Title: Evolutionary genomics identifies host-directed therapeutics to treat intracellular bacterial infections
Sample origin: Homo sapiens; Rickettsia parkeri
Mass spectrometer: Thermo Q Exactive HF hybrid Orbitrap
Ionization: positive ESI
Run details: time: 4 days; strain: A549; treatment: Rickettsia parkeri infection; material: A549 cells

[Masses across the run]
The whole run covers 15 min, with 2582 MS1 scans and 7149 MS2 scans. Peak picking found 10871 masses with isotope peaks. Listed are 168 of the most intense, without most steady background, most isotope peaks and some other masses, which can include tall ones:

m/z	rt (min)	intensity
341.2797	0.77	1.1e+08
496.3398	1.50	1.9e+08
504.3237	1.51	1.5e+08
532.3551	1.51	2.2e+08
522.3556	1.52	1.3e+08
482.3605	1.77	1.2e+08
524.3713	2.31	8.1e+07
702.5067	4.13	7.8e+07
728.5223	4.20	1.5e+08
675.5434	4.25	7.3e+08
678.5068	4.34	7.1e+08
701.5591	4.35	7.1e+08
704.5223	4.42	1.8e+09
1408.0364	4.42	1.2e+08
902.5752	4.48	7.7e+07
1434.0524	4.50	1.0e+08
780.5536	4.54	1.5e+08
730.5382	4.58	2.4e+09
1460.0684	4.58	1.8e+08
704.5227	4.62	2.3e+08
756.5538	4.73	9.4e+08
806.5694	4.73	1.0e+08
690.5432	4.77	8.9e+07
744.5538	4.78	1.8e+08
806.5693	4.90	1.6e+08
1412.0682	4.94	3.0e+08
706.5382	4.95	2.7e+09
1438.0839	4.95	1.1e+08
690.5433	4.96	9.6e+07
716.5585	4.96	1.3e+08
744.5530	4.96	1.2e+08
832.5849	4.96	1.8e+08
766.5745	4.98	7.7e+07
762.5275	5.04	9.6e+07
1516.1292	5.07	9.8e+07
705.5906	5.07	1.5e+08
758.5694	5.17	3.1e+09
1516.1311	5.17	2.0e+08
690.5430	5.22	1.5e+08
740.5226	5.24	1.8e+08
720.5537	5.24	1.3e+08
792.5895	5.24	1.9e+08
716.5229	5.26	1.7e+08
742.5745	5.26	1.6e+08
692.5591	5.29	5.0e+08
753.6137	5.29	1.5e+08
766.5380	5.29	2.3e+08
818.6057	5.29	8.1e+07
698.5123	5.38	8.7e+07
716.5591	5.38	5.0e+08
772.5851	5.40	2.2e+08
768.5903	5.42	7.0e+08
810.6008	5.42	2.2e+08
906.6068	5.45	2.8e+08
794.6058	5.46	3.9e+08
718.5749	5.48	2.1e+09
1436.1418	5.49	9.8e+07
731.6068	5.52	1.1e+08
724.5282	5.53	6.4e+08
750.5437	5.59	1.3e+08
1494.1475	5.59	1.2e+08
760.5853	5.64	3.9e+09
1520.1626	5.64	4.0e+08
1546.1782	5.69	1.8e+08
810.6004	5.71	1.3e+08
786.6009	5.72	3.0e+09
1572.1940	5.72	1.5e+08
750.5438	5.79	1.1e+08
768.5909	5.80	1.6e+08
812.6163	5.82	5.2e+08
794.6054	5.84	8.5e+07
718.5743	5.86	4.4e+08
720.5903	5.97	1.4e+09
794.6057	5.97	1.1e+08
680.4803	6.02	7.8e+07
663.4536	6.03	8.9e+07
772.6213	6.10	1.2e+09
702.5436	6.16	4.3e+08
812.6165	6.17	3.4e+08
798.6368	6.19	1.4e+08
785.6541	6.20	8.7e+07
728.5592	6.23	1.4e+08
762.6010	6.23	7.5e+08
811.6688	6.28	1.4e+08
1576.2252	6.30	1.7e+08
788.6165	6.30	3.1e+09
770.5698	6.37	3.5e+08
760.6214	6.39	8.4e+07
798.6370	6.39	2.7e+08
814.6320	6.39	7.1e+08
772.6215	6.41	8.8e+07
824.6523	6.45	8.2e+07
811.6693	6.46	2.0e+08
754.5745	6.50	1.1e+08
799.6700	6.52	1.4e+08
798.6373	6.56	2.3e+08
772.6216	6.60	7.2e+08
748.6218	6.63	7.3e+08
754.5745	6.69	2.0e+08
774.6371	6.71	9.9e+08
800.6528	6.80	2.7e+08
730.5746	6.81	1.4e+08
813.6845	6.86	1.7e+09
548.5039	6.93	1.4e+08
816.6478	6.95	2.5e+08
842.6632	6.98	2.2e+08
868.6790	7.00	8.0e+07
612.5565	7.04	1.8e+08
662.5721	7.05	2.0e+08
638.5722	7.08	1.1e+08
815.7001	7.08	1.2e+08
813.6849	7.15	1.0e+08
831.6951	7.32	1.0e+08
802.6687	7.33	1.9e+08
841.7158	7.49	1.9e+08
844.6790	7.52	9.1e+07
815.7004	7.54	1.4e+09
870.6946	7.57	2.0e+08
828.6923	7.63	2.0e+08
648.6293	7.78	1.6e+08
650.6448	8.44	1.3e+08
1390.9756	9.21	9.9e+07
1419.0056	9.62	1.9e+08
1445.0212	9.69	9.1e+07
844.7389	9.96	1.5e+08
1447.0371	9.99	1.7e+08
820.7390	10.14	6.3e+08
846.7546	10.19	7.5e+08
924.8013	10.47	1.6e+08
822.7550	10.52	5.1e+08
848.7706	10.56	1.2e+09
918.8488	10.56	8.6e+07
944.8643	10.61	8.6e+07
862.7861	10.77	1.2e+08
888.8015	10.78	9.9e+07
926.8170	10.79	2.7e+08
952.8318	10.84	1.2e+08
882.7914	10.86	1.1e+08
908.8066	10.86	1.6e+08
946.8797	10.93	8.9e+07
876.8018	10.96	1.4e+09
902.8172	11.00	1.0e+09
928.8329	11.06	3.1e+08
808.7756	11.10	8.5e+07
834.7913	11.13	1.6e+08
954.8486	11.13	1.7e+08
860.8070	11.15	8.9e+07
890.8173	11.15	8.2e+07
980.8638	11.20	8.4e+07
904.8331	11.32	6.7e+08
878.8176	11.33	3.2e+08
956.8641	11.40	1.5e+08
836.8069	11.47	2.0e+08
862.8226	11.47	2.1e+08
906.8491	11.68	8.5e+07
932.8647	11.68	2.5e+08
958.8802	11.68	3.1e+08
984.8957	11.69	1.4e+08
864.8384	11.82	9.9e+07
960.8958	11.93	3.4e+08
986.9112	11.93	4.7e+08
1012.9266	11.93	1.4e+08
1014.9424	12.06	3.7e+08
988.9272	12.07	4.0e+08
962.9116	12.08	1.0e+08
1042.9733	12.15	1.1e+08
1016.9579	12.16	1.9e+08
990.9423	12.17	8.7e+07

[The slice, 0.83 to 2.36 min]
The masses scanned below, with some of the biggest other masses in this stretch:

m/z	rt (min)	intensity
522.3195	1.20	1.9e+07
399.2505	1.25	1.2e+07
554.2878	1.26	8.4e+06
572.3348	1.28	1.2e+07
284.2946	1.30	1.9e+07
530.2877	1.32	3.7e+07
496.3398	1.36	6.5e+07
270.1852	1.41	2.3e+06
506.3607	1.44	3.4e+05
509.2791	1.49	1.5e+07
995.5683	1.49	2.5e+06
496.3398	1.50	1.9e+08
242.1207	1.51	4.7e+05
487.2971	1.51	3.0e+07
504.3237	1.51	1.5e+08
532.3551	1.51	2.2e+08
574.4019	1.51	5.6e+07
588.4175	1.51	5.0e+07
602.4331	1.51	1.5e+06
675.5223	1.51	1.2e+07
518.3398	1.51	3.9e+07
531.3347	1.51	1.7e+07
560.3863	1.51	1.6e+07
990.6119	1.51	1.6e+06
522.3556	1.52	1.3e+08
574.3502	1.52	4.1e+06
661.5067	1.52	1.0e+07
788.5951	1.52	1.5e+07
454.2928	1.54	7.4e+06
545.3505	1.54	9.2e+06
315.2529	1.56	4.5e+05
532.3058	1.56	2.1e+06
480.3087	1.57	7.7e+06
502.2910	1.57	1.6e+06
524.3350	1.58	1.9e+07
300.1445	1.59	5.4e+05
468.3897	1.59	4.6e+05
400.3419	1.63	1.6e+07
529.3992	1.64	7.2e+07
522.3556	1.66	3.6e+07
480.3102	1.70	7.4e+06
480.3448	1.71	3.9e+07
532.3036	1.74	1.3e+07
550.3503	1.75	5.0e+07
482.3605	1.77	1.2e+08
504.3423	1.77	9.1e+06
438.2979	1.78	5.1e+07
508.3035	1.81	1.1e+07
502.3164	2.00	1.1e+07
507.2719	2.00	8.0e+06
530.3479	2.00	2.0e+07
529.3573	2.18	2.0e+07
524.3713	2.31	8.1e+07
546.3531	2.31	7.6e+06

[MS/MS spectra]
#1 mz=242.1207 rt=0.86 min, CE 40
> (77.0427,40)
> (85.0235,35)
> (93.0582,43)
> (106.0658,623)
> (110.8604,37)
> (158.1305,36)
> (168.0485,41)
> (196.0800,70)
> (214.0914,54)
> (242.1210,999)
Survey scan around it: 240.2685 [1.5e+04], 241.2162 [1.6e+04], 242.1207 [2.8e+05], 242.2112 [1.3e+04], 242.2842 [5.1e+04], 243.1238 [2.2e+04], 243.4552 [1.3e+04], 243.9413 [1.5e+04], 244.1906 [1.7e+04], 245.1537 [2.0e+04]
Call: Likely formula C12H19NO2S ([M+H]+, ion C12H20NO2S+). This scan alone may not settle the call.
Peak formulas, by exact mass: 77.0427: C3H9S+; 106.0658: C7H8N+; 168.0485: C8H10NOS+; 196.0800: C10H14NOS+; 214.0914: C10H16NO2S+; 242.1210: precursor

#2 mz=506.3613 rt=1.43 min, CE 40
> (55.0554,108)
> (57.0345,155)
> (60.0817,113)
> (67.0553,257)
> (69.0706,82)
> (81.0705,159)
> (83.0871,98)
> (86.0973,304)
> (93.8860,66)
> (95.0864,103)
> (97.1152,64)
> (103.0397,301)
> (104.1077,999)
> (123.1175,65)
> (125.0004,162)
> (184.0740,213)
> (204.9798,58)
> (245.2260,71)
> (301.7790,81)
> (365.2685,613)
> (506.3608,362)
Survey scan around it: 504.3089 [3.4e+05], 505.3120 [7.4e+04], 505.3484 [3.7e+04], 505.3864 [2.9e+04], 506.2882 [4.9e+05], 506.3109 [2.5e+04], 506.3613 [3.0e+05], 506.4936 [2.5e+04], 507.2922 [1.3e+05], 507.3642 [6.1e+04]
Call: Likely the lipid LPC O-18:2 (C26H52NO6P, [M+H]+). The spectrum may be mixed.
Peak formulas, by exact mass: 55.0554: C4H7+; 57.0345: C3H5O+; 60.0817: C3H10N+; 67.0553: C5H7+; 69.0706: C5H9+; 81.0705: C6H9+; 86.0973: C5H12N+; 95.0864: C7H11+; 103.0397: C4H7O3+; 104.1077: C5H14NO+; 123.1175: C9H15+; 125.0004: C2H6O4P+; 184.0740: C5H15NO4P+; 506.3608: precursor

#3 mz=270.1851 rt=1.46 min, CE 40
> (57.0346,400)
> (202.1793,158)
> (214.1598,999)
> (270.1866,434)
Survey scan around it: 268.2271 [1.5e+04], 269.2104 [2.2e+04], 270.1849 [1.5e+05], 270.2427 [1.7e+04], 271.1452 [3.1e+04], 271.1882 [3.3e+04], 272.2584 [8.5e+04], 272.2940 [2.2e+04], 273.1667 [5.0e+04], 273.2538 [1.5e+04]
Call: Ion formula C18H24NO+; adduct and structure open.
Peak formulas, by exact mass: 57.0346: C3H5O+; 214.1598: C15H20N+; 270.1866: precursor

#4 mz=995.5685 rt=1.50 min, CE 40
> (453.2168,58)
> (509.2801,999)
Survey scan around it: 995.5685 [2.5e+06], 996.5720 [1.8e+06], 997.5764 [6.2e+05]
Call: [2M+Na]+ of C29H43O4P; best candidate, uncertain: CC(C)(C)c1cc2c(c(C(C)(C)C)c1)OP(=O)(O)Oc1c(cc(C(C)(C)C)cc1C(C)(C)C)C2. This ion alone may not settle the call.
Peak formulas, by exact mass: 453.2168: C18H40NaO7P2+; 509.2801: C22H48NaO7P2+

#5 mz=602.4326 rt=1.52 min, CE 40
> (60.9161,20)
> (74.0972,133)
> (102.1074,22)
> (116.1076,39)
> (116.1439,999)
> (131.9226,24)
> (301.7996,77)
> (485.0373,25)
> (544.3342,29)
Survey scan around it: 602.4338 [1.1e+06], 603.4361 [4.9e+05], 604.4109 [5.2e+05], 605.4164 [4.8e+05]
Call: Low-mass fragments fit 116.1439 C7H18N+, 74.0972 C4H12N+. Tentative formulas, best first: C36H61NO4P+ 0.19. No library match.

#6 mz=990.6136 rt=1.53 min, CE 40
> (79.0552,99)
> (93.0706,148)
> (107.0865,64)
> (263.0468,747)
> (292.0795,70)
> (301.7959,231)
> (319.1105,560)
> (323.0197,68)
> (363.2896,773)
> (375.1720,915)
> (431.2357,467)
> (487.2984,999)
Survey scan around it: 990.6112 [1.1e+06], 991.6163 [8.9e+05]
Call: Appears at about the same time as scan 4, and the two masses fit one molecule, C29H43O4P, as [2M+Na]+ there and [2M+NH4]+ here. [2M+NH4]+ of C29H43O4P; best candidate, uncertain: CC(C)(C)c1cc2c(c(C(C)(C)C)c1)OP(=O)(O)Oc1c(cc(C(C)(C)C)cc1C(C)(C)C)C2. This ion alone may not settle the call.
Peak formulas, by exact mass: 79.0552: C6H7+; 93.0706: C7H9+; 107.0865: C8H11+; 263.0468: C6H17O7P2+; 319.1105: C17H20O4P+; 375.1720: C14H33O7P2+; 431.2357: C18H41O7P2+; 487.2984: C22H49O7P2+

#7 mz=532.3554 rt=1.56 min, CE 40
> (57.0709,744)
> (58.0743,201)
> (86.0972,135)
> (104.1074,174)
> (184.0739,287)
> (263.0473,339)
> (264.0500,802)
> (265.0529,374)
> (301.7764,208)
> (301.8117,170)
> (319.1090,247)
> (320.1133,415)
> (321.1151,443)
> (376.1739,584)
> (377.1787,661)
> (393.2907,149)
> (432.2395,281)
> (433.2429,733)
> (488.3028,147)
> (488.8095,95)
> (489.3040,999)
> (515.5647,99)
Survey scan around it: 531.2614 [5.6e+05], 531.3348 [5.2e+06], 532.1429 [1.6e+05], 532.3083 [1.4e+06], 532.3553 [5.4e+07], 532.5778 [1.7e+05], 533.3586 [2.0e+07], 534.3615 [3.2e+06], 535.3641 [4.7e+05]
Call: Low-mass fragments fit 104.1074 C5H14NO+, 86.0972 C5H12N+. Formula: undetermined. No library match.

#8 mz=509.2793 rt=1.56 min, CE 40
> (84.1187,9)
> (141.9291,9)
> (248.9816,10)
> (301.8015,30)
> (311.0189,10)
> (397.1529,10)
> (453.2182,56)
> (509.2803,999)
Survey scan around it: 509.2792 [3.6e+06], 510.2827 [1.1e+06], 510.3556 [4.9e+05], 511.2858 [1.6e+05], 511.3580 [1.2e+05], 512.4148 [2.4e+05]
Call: Appears at about the same time as scan 4, and the two masses fit one molecule, C29H43O4P, as [2M+Na]+ there and [M+Na]+ here. So this ion is probably C29H43NaO4P+.

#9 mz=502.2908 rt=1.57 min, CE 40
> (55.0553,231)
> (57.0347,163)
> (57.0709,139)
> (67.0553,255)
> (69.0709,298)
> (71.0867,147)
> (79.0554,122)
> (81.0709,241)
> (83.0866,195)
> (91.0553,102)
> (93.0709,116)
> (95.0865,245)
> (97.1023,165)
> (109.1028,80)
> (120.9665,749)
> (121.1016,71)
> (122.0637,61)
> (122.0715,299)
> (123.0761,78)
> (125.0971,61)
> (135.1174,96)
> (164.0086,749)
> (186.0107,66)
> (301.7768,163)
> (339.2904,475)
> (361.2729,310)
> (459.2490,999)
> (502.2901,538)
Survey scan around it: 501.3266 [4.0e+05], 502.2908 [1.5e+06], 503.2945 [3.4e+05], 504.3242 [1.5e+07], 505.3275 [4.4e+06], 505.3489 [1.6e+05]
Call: Losses from the precursor: C2H8NO4P to 361.2729. Low-mass fragments fit 135.1174 C10H15+, 125.0971 C8H13O+, 122.0715 C6H8N3+, 121.1016 C9H13+, 97.1023 C7H13+, 95.0865 C7H11+, 93.0709 C7H9+, 91.0553 C7H7+, 83.0866 C6H11+, 81.0709 C6H9+. Formula: undetermined. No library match.

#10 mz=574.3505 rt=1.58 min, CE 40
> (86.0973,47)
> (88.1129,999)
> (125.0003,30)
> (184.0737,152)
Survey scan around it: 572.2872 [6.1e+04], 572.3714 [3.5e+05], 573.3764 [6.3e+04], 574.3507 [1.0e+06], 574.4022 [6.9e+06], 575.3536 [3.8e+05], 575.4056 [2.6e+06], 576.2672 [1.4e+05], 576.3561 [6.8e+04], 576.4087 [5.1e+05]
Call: Tentative formulas, best first: C29H53NO8P+ 0.84; C34H49NNaO5+ 0.11. The first would be C29H52NO8P as [M+H]+. If C29H53NO8P+: fragments: 184.0737 C5H15NO4P+, 88.1129 C5H14N+, 86.0973 C5H12N+. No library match. The spectrum may be mixed.

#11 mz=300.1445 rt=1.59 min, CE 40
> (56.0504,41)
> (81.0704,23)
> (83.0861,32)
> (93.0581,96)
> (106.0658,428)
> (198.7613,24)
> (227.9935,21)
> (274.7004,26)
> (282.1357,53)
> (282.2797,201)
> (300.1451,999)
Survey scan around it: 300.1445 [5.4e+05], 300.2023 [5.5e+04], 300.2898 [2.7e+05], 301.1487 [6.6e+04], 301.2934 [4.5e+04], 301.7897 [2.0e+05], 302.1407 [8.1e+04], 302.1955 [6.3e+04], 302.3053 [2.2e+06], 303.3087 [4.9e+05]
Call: Losses from the precursor: H2O to 282.1357. Low-mass fragments fit 106.0658 C7H8N+, 83.0861 C6H11+, 81.0704 C6H9+. Formula: undetermined. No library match.

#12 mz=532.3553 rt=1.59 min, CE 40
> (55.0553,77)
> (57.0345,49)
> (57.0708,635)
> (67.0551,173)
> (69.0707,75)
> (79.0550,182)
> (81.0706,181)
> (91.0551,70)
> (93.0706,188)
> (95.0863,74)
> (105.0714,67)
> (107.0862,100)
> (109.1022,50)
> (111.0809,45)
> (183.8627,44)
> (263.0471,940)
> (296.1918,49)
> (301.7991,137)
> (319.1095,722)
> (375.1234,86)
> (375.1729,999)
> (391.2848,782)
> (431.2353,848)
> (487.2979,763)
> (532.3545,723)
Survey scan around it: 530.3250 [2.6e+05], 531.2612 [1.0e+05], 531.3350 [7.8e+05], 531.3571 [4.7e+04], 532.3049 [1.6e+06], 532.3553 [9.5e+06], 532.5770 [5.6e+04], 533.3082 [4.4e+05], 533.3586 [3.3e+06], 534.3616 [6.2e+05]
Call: Low-mass fragments fit 109.1022 C8H13+, 107.0862 C8H11+, 95.0863 C7H11+, 93.0706 C7H9+, 91.0551 C7H7+, 81.0706 C6H9+, 79.0550 C6H7+, 69.0707 C5H9+, 67.0551 C5H7+. Formula: undetermined. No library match.

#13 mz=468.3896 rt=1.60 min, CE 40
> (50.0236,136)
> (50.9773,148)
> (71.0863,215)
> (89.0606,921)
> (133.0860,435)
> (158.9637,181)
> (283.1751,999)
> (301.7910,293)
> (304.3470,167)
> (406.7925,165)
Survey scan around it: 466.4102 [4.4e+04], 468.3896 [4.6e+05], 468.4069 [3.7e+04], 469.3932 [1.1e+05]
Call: Ion formula C24H54NO7+; adduct and structure open. This scan alone may not settle the call.

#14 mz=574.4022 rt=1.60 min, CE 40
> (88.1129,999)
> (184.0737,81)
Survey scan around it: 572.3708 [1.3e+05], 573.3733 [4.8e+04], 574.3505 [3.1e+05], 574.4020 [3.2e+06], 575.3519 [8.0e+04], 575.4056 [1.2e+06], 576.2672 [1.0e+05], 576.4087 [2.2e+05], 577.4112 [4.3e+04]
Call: Tentative formulas, best first: C34H57NO4P+ 0.52. If C34H57NO4P+: fragments: 184.0737 C5H15NO4P+, 88.1129 C5H14N+. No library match.

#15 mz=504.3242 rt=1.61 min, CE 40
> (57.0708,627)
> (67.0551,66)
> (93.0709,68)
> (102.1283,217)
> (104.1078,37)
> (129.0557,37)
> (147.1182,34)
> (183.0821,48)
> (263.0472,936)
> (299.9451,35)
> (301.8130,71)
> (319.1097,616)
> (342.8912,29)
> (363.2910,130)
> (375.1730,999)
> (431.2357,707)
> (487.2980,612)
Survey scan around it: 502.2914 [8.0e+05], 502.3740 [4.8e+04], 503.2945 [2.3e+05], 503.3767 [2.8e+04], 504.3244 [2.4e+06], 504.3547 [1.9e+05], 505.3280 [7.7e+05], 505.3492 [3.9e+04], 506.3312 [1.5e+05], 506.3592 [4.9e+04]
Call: Elutes with scan 4, and together they fit one molecule, C29H43O4P, as [2M+Na]+ there and [M+NH4]+ here. That would make the ion C29H47NO4P+.

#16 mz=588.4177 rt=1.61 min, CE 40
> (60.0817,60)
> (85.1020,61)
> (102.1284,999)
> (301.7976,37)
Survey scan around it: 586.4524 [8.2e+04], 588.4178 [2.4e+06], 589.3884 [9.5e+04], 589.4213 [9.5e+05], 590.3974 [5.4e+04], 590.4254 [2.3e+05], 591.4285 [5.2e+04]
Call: Low-mass fragments fit 102.1284 C6H16N+, 85.1020 C6H13+. Tentative formulas, best first: C35H59NO4P+ 0.41. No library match.

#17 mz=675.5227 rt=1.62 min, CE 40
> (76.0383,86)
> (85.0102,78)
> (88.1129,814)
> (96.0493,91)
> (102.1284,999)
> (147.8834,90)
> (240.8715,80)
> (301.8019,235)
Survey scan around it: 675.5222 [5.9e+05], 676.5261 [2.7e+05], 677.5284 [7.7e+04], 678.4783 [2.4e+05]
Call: Low-mass fragments fit 102.1284 C6H16N+, 88.1129 C5H14N+. Formula: undetermined. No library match.

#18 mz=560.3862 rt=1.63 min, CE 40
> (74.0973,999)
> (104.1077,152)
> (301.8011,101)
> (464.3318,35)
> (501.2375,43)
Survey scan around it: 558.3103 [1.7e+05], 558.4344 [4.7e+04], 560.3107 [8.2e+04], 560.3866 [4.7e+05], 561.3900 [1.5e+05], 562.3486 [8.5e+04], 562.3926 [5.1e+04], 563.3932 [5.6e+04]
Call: Low-mass fragments fit 104.1077 C5H14NO+, 74.0973 C4H12N+. Tentative formulas, best first: C33H55NO4P+ 0.36. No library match.

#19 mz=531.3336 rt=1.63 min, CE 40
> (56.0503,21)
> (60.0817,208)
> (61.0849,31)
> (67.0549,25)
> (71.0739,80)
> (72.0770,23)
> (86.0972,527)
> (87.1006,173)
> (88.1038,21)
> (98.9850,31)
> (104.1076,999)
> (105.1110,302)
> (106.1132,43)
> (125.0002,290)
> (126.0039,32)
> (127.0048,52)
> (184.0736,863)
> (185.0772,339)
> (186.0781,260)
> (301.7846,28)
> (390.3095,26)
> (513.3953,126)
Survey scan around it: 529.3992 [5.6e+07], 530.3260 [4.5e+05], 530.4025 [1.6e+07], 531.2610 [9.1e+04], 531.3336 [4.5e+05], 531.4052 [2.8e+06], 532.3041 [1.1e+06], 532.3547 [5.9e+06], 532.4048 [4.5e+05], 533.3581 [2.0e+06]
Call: Low-mass fragments fit 104.1076 C5H14NO+, 86.0972 C5H12N+. Formula: undetermined. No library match. The spectrum may be mixed.

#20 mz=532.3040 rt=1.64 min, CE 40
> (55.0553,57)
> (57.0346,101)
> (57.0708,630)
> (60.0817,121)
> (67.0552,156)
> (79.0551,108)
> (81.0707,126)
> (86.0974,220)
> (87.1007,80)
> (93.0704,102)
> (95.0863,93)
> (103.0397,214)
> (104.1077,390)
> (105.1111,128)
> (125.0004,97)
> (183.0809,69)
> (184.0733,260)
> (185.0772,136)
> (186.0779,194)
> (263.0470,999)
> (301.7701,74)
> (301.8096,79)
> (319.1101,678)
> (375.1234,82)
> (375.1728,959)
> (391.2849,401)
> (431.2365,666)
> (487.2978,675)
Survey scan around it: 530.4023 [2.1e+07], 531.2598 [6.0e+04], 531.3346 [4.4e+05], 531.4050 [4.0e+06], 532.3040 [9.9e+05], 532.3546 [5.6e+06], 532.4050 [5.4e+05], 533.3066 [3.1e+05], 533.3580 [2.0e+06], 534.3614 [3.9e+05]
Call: Ion formula C26H47NO8P+; adduct and structure open. This scan alone may not settle the call. The spectrum may be mixed.

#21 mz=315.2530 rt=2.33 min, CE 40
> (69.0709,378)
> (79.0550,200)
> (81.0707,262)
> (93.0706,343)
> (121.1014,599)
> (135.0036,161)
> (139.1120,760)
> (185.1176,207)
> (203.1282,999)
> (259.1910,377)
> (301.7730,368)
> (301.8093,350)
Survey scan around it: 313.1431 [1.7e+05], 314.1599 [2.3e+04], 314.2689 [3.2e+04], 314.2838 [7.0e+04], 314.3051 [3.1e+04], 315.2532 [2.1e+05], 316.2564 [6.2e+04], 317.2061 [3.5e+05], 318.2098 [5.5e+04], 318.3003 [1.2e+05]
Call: [M+H]+ of C18H34O4; best candidate, uncertain: Dibutyl sebacate, CCCCOC(=O)CCCCCCCCC(=O)OCCCC.
Peak formulas, by exact mass: 69.0709: C5H9+; 79.0550: C6H7+; 81.0707: C6H9+; 93.0706: C7H9+; 121.1014: C9H13+; 139.1120: C9H15O+; 185.1176: C10H17O3+; 203.1282: C10H19O4+
Candidates for C18H34O4 [M+H]+, with the chance of each: Dibutyl sebacate, CCCCOC(=O)CCCCCCCCC(=O)OCCCC: 0.67; 1-O-butyl 10-O-(2-methylpropyl) decanedioate, CCCCOC(=O)CCCCCCCCC(=O)OCC(C)C: 0.04; none of these: 0.29

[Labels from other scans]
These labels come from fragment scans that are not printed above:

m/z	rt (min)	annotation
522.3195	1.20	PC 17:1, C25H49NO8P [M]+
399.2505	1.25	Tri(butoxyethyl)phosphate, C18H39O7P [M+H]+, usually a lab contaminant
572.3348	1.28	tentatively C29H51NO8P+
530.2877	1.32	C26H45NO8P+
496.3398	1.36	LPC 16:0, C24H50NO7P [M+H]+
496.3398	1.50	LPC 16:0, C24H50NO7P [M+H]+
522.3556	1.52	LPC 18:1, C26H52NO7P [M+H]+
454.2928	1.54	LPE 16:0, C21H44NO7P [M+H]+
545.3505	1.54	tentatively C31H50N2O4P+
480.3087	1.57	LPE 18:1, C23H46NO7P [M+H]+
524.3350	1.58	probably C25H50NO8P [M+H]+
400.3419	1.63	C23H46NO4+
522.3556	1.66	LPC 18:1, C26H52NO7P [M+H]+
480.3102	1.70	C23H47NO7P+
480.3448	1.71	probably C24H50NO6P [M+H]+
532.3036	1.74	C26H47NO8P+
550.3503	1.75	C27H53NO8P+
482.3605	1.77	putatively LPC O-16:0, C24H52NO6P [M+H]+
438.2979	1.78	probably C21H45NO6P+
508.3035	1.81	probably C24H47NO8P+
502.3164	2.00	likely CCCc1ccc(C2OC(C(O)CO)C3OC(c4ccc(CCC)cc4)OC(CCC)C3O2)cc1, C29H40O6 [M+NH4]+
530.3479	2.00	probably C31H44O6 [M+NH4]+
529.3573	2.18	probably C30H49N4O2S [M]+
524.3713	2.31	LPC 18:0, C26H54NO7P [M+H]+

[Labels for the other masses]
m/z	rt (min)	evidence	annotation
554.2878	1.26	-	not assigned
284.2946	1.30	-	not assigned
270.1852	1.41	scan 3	C18H24NO+
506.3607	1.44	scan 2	likely LPC O-18:2, C26H52NO6P [M+H]+ (the spectrum may be mixed)
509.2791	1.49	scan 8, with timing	probably [M+Na]+ of the molecule that gives 995.5683 (C29H43O4P), usually a lab contaminant
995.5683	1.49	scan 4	tentatively CC(C)(C)c1cc2c(c(C(C)(C)C)c1)OP(=O)(O)Oc1c(cc(C(C)(C)C)cc1C(C)(C)C)C2, C29H43O4P [2M+Na]+, usually a lab contaminant
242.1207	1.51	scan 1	probably C12H19NO2S [M+H]+
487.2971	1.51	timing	probably [M+H]+ of the molecule that gives 995.5683 (C29H43O4P), usually a lab contaminant
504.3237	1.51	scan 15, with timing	probably [M+NH4]+ of the molecule that gives 995.5683 (C29H43O4P), usually a lab contaminant
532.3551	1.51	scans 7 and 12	not assigned
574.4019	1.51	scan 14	not assigned
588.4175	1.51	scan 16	not assigned
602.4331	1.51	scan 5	not assigned
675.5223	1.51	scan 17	not assigned
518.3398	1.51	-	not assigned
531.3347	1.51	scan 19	not assigned
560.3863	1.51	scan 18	not assigned
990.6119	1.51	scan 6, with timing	probably [2M+NH4]+ of the molecule that gives 995.5683 (C29H43O4P), usually a lab contaminant
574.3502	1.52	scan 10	not assigned
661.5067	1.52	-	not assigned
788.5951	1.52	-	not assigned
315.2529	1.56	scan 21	tentatively Dibutyl sebacate, C18H34O4 [M+H]+, usually a lab contaminant
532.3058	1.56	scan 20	probably C26H47NO8P+ (the spectrum may be mixed)
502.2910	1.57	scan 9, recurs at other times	not assigned (perhaps background, or a peak's tail)
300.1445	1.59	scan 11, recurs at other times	not assigned (perhaps background, or a peak's tail)
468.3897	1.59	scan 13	probably C24H54NO7+
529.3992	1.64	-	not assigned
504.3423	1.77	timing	probably [M+Na]+ of the molecule that gives 482.3605 (putatively LPC O-16:0)
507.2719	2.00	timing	probably [M+Na]+ of the molecule that gives 502.3164 (C29H40O6)
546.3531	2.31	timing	probably [M+Na]+ of the molecule that gives 524.3713 (LPC 18:0)

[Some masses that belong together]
- At 1.49 min, 5 masses probably come from one molecule, tentatively CC(C)(C)c1cc2c(c(C(C)(C)C)c1)OP(=O)(O)Oc1c(cc(C(C)(C)C)cc1C(C)(C)C)C2 (C29H43O4P), usually a lab contaminant: 995.5683 [2M+Na]+, 487.2971 [M+H]+, 509.2791 [M+Na]+, 504.3237 [M+NH4]+ and 990.6119 [2M+NH4]+.
- At 1.77 min, 2 masses probably come from one molecule, putatively LPC O-16:0 (C24H52NO6P): 482.3605 [M+H]+ and 504.3423 [M+Na]+.
- At 2.00 min, 2 masses probably come from one molecule, likely CCCc1ccc(C2OC(C(O)CO)C3OC(c4ccc(CCC)cc4)OC(CCC)C3O2)cc1 (C29H40O6): 502.3164 [M+NH4]+ and 507.2719 [M+Na]+.
- At 2.31 min, 2 masses probably come from one molecule, LPC 18:0 (C26H54NO7P): 524.3713 [M+H]+ and 546.3531 [M+Na]+.